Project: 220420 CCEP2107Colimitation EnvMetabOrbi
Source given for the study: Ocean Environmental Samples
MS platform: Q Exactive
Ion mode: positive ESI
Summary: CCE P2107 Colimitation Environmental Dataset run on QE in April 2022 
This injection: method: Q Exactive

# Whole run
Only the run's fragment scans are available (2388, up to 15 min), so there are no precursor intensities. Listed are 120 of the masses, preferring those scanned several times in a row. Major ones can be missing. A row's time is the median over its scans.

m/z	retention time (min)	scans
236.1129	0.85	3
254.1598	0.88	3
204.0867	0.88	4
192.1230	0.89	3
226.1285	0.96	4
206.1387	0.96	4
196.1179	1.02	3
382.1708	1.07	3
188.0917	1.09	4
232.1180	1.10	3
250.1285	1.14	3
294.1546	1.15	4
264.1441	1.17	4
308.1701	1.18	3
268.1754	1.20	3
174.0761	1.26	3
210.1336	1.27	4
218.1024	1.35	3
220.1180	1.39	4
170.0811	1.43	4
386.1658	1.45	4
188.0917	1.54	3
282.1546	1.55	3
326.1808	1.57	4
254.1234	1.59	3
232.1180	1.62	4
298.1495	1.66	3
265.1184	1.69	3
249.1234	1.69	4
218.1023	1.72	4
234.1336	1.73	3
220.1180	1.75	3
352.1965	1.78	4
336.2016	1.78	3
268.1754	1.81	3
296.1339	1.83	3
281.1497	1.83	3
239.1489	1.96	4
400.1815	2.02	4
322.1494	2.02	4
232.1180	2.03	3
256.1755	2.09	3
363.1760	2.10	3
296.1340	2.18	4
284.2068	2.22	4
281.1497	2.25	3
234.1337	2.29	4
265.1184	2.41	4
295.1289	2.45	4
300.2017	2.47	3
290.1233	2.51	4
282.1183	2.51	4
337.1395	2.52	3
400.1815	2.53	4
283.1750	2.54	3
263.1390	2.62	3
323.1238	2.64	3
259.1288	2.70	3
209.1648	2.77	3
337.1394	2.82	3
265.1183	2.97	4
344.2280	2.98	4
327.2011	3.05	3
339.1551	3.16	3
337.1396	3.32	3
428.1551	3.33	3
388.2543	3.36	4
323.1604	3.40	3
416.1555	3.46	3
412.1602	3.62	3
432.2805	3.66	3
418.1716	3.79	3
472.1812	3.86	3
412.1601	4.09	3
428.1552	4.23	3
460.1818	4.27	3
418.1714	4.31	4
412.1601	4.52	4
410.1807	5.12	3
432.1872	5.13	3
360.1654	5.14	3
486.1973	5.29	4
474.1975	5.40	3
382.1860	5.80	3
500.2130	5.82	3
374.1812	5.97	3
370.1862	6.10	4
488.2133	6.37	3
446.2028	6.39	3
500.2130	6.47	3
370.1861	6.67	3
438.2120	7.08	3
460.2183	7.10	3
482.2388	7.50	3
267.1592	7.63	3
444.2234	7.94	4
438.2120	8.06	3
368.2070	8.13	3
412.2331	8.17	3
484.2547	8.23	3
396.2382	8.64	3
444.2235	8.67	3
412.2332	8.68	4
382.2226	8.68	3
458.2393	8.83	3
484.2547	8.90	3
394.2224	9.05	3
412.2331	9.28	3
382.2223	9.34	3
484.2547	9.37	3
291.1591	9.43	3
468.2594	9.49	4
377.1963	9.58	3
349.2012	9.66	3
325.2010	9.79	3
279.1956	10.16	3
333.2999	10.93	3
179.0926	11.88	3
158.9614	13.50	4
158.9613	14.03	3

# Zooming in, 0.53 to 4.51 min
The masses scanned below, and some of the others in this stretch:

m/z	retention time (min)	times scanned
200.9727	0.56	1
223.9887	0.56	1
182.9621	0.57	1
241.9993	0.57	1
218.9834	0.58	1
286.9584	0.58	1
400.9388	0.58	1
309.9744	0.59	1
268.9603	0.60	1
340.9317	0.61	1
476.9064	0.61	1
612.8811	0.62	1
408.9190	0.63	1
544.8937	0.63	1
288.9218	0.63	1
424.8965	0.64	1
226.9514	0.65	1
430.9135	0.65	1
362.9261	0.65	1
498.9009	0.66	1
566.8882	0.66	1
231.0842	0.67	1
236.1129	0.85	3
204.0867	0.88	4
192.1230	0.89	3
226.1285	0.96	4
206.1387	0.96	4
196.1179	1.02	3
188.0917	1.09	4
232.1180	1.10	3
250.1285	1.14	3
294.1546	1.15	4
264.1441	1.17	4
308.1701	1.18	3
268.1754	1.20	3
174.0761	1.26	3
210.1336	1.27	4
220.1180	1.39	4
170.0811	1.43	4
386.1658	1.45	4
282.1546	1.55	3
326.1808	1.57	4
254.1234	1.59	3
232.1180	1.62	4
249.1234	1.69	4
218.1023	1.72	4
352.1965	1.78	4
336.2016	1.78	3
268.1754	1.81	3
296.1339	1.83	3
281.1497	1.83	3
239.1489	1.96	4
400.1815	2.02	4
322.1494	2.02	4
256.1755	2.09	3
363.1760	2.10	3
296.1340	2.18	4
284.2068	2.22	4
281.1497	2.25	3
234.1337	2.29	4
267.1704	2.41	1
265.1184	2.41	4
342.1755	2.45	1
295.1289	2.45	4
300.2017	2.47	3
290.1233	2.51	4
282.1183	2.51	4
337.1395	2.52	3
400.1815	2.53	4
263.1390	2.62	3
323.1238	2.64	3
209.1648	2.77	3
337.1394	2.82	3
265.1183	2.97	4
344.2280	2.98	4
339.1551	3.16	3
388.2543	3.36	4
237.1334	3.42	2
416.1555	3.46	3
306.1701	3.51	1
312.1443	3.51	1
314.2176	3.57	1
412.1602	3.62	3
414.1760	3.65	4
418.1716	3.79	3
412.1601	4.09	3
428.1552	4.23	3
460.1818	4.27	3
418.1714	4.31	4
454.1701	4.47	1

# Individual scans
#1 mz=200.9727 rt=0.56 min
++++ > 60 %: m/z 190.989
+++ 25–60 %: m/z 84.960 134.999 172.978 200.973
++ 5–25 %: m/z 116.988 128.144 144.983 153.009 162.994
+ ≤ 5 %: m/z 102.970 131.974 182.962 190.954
Likely calcium adduct ion: CaC8H3NO3+. Confidence 0.93.

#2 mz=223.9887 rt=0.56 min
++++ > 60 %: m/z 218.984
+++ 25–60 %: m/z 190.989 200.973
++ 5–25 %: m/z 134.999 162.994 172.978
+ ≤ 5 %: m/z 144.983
Reads as metal adduct ion. Confidence 0.58.

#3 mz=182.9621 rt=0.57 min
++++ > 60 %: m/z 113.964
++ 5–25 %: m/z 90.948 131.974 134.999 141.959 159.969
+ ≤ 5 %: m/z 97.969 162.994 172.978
Reads as inorganic or metal-containing ion. Confidence 0.80.

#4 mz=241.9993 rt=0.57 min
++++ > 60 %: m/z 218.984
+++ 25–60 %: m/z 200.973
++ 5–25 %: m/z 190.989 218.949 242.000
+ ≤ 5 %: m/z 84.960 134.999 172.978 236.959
Reads as inorganic or metal-containing ion. Confidence 0.80.

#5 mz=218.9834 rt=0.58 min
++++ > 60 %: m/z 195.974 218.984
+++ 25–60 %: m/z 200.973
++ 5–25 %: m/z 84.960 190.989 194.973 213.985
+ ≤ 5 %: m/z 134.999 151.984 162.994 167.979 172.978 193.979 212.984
Reads as inorganic or metal-containing ion. Confidence 0.80.

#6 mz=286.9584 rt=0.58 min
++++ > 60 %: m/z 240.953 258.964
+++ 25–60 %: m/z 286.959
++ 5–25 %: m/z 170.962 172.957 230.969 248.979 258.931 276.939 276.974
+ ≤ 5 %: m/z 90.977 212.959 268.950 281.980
Reads as inorganic or metal-containing ion. Confidence 0.80.

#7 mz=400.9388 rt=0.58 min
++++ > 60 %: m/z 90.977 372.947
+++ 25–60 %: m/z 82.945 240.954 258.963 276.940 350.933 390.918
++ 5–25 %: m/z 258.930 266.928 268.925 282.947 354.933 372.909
Reads as inorganic or metal-containing ion. Confidence 0.80.

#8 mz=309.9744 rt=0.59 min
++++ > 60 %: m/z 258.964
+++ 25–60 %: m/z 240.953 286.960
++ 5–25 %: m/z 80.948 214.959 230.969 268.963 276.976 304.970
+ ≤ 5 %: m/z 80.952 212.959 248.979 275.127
Reads as inorganic or metal-containing ion. Confidence 0.80.

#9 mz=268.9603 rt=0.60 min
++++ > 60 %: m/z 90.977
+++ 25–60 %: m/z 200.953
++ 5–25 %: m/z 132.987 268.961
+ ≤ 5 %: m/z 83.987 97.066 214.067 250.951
Reads as inorganic or metal-containing ion. Confidence 0.80.

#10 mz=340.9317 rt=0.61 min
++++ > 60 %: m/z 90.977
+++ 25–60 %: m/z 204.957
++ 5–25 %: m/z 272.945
Reads as inorganic or metal-containing ion. Confidence 0.80.

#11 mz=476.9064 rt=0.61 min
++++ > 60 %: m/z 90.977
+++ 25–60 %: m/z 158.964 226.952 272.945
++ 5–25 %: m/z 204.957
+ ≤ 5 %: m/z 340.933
Reads as inorganic or metal-containing ion. Confidence 0.80.

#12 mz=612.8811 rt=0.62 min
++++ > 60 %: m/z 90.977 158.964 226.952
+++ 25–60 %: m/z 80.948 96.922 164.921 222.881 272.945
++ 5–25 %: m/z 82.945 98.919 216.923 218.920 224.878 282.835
Reads as inorganic or metal-containing ion. Confidence 0.80.

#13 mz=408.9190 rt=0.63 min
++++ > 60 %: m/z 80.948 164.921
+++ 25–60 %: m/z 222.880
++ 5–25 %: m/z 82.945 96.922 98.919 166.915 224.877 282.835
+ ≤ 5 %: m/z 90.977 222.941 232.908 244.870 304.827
Reads as inorganic or metal-containing ion. Confidence 0.80.

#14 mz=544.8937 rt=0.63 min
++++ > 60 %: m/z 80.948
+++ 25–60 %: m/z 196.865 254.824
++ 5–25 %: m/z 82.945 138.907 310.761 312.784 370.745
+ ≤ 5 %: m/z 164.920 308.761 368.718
Reads as inorganic or metal-containing ion. Confidence 0.80.

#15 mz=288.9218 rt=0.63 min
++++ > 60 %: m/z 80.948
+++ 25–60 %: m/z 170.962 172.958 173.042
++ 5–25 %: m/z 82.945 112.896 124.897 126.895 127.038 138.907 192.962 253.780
Reads as inorganic or metal-containing ion. A better scan would help confirm this. Confidence 0.78.

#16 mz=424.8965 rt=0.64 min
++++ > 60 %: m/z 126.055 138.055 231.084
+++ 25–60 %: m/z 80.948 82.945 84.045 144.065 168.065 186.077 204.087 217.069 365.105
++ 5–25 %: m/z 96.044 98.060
Reads as inorganic or metal-containing ion. A better scan would help confirm this. Confidence 0.78.

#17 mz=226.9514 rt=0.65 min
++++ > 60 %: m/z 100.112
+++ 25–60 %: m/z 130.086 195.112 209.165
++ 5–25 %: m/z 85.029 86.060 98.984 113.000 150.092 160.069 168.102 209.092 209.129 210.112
Reads as salt cluster ion. A better scan would help confirm this. Confidence 0.78.

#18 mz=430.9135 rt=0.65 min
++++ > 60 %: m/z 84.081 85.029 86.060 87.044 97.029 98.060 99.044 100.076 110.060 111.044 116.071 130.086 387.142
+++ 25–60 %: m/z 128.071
Reads as salt cluster ion. A better scan would help confirm this. Confidence 0.77.

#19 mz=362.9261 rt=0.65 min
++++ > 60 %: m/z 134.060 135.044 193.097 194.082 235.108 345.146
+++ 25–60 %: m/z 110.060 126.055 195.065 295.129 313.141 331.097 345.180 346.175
Reads as salt cluster ion. A better scan would help confirm this. Confidence 0.78.

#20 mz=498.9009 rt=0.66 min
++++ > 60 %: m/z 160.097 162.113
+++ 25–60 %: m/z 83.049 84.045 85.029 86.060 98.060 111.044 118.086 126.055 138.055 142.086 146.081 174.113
Reads as salt cluster ion. A better scan would help confirm this. Confidence 0.78.

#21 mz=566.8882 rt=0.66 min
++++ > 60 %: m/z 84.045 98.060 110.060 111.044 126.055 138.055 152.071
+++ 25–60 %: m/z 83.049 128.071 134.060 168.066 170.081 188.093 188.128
Reads as salt cluster ion. A better scan would help confirm this. Confidence 0.78.

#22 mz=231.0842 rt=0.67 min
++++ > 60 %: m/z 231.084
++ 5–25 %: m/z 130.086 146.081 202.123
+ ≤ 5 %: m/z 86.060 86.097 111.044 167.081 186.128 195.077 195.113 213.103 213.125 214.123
By mass alone: 86.060 C4H8NO+.

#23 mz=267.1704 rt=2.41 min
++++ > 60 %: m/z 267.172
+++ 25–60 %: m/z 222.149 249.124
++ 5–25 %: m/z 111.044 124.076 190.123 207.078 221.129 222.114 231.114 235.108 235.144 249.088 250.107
Ion formula C14H23N2O3+; adduct and structure open. Confidence 0.97.
Peaks:
- 111.044 C6H7O2+ (C8H16N2O lost)
- 124.076 C7H10NO+ (C7H13NO2 lost)
- 190.123 C12H16NO+ (C2H7NO2 lost)
- 221.129 C12H17N2O2+ (C2H6O lost)
- 222.149 C13H20NO2+ (CH3NO lost)
- 235.144 C13H19N2O2+ (CH4O lost)
- 267.172 C14H23N2O3+ precursor

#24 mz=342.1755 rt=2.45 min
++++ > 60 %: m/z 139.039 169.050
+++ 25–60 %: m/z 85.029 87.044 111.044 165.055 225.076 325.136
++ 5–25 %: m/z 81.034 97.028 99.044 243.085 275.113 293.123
Likely formula C13H24O9 ([M+NH4]+, ion C13H28NO9+). Confidence 0.86.
Peaks:
- 81.034 C5H5O+
- 85.029 C4H5O2+
- 87.044 C4H7O2+
- 97.028 C5H5O2+
- 99.044 C5H7O2+
- 111.044 C6H7O2+
- 139.039 C7H7O3+
- 165.055 C9H9O3+
- 169.050 C8H9O4+
- 225.076 C11H13O5+
- 275.113 C12H19O7+
- 293.123 C12H21O8+

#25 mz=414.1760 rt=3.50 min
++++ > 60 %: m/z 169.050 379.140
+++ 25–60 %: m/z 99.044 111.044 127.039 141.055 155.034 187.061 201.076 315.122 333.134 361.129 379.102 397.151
Likely formula C19H24O9 ([M+NH4]+, ion C19H28NO9+). Confidence 1.00.
Peaks:
- 99.044 C5H7O2+
- 111.044 C6H7O2+
- 127.039 C6H7O3+
- 141.055 C7H9O3+
- 155.034 C7H7O4+
- 169.050 C8H9O4+
- 187.061 C8H11O5+
- 201.076 C9H13O5+
- 315.122 C18H19O5+
- 333.134 C18H21O6+
- 361.129 C19H21O7+ (2 H2O + NH3 lost)
- 379.140 C19H23O8+ (H2O + NH3 lost)

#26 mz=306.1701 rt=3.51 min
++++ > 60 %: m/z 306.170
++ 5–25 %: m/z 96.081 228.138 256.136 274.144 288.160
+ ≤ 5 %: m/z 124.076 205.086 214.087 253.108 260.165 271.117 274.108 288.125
Likely formula C17H23NO4 ([M+H]+, ion C17H24NO4+). Confidence 0.86.
Peaks:
- 96.081 C6H10N+
- 124.076 C7H10NO+ (C10H14O3 lost)
- 205.086 C12H13O3+ (C5H11NO lost)
- 228.138 C15H18NO+ (C2H6O3 lost)
- 260.165 C16H22NO2+ (CH2O2 lost)
- 274.144 C16H20NO3+ (CH4O lost)
- 288.160 C17H22NO3+ (H2O lost)
- 306.170 C17H24NO4+ precursor

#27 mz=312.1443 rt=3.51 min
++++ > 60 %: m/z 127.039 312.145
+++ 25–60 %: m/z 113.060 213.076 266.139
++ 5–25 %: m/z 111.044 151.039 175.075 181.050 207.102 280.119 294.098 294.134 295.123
Likely formula C15H21NO6 ([M+H]+, ion C15H22NO6+). Confidence 0.80.
Peaks:
- 111.044 C6H7O2+
- 113.060 C6H9O2+ (C9H13NO4 lost)
- 127.039 C6H7O3+ (C9H15NO3 lost)
- 151.039 C8H7O3+ (C7H15NO3 lost)
- 175.075 C11H11O2+ (C4H11NO4 lost)
- 181.050 C9H9O4+ (C6H13NO2 lost)
- 207.102 C12H15O3+ (C3H7NO3 lost)
- 213.076 C10H13O5+ (C5H9NO lost)
- 266.139 C14H20NO4+ (CH2O2 lost)
- 280.119 C14H18NO5+ (CH4O lost)
- 294.134 C15H20NO5+ (H2O lost)
- 312.145 C15H22NO6+ precursor

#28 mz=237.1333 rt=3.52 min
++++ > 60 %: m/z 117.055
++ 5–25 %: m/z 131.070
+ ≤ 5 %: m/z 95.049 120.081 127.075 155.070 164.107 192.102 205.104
Likely formula C10H20O6 ([M+H]+, ion C10H21O6+). Confidence 0.97.
Peaks:
- 117.055 C5H9O3+ (C5H12O3 lost)
- 131.070 C6H11O3+ (C4H10O3 lost)
- 155.070 C8H11O3+

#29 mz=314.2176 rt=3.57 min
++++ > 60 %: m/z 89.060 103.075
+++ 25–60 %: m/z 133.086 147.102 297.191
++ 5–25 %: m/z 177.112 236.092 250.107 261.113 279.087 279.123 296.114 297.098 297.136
Likely formula C13H28O7 ([M+NH4]+, ion C13H32NO7+). Confidence 0.99.
Possible structures for C13H28O7 [M+NH4]+ (probability):
- hexaethylene glycol monomethyl ether, COCCOCCOCCOCCOCCOCCO, p=0.46
- not listed, p=0.54
Peaks:
- 89.060 C4H9O2+
- 103.075 C5H11O2+
- 133.086 C6H13O3+
- 147.102 C7H15O3+
- 297.191 C13H29O7+ (NH3 lost)

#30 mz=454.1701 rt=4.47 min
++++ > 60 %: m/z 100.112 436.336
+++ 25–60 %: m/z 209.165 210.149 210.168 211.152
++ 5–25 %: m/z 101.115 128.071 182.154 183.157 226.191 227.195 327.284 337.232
Ion formula probably C21H28NO10+. This ion alone may not settle the call.

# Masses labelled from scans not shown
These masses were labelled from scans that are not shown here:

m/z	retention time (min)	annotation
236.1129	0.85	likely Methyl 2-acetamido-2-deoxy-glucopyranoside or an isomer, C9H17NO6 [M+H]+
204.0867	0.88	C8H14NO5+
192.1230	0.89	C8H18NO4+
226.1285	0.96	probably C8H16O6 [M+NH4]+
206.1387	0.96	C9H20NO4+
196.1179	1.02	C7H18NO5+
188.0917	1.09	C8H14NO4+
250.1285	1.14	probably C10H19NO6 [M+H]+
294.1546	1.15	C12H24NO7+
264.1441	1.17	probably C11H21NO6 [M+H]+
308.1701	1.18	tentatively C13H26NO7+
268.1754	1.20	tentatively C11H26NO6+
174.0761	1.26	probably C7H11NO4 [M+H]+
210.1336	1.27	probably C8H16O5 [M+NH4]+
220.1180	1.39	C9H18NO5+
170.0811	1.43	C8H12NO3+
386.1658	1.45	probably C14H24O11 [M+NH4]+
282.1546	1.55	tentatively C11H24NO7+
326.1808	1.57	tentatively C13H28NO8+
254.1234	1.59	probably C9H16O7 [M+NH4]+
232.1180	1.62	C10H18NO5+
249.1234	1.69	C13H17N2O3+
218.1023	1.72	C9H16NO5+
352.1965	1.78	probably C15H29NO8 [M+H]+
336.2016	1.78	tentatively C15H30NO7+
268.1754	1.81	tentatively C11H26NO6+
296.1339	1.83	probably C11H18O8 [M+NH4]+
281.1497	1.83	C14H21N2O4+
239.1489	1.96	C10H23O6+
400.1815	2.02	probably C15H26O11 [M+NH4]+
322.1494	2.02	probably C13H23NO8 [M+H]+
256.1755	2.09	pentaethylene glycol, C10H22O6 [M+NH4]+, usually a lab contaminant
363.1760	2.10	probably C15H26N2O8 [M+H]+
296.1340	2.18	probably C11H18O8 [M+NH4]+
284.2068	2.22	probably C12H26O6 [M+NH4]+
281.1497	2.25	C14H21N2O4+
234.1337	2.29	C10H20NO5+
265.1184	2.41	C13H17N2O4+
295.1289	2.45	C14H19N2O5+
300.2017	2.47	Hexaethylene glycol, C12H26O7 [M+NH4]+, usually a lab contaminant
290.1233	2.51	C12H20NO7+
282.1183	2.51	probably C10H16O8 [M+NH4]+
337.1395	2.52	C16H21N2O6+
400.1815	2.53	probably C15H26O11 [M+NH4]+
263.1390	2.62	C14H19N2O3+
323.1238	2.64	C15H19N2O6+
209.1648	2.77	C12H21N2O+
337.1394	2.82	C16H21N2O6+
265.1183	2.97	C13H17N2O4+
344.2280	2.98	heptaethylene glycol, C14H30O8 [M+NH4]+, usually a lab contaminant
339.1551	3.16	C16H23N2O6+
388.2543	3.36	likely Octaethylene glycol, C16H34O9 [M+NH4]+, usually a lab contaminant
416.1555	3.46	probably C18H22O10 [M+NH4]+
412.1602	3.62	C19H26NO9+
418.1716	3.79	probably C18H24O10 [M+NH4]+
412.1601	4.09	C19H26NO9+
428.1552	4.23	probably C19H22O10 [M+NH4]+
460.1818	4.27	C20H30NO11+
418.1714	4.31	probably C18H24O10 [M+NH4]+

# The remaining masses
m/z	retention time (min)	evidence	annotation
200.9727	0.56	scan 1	probably a calcium adduct ion
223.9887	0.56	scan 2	probably a metal adduct ion
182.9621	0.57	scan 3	probably an inorganic or metal-containing ion
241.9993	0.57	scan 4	probably an inorganic or metal-containing ion
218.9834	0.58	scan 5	probably an inorganic or metal-containing ion
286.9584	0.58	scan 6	probably an inorganic or metal-containing ion
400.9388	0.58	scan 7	probably an inorganic or metal-containing ion
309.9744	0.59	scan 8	probably an inorganic or metal-containing ion
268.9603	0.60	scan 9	probably an inorganic or metal-containing ion
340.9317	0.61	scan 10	probably an inorganic or metal-containing ion
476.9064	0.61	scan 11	probably an inorganic or metal-containing ion
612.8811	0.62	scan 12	probably an inorganic or metal-containing ion
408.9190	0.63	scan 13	probably an inorganic or metal-containing ion
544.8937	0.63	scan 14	probably an inorganic or metal-containing ion
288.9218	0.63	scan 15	probably an inorganic or metal-containing ion
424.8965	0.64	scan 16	probably an inorganic or metal-containing ion
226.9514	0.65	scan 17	probably a salt cluster ion
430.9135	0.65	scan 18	probably a salt cluster ion
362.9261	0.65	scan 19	probably a salt cluster ion
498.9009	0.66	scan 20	probably a salt cluster ion
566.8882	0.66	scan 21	probably a salt cluster ion
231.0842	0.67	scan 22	unknown
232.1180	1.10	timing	probably [M+H-H2O]+ of the molecule that gives 250.1285 (C10H19NO6)
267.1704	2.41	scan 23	C14H23N2O3+
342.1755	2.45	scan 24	probably C13H24O9 [M+NH4]+
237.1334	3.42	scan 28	probably C10H20O6 [M+H]+
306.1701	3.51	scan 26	probably C17H23NO4 [M+H]+
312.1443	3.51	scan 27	probably C15H21NO6 [M+H]+
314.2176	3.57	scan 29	probably C13H28O7 [M+NH4]+
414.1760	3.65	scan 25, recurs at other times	probably C19H24O9 [M+NH4]+ (perhaps background, or a peak's tail)
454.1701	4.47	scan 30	tentatively C21H28NO10+

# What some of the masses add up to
- At 1.14 min, 2 masses probably come from one molecule, C10H19NO6: 250.1285 [M+H]+ and 232.1180 [M+H-H2O]+.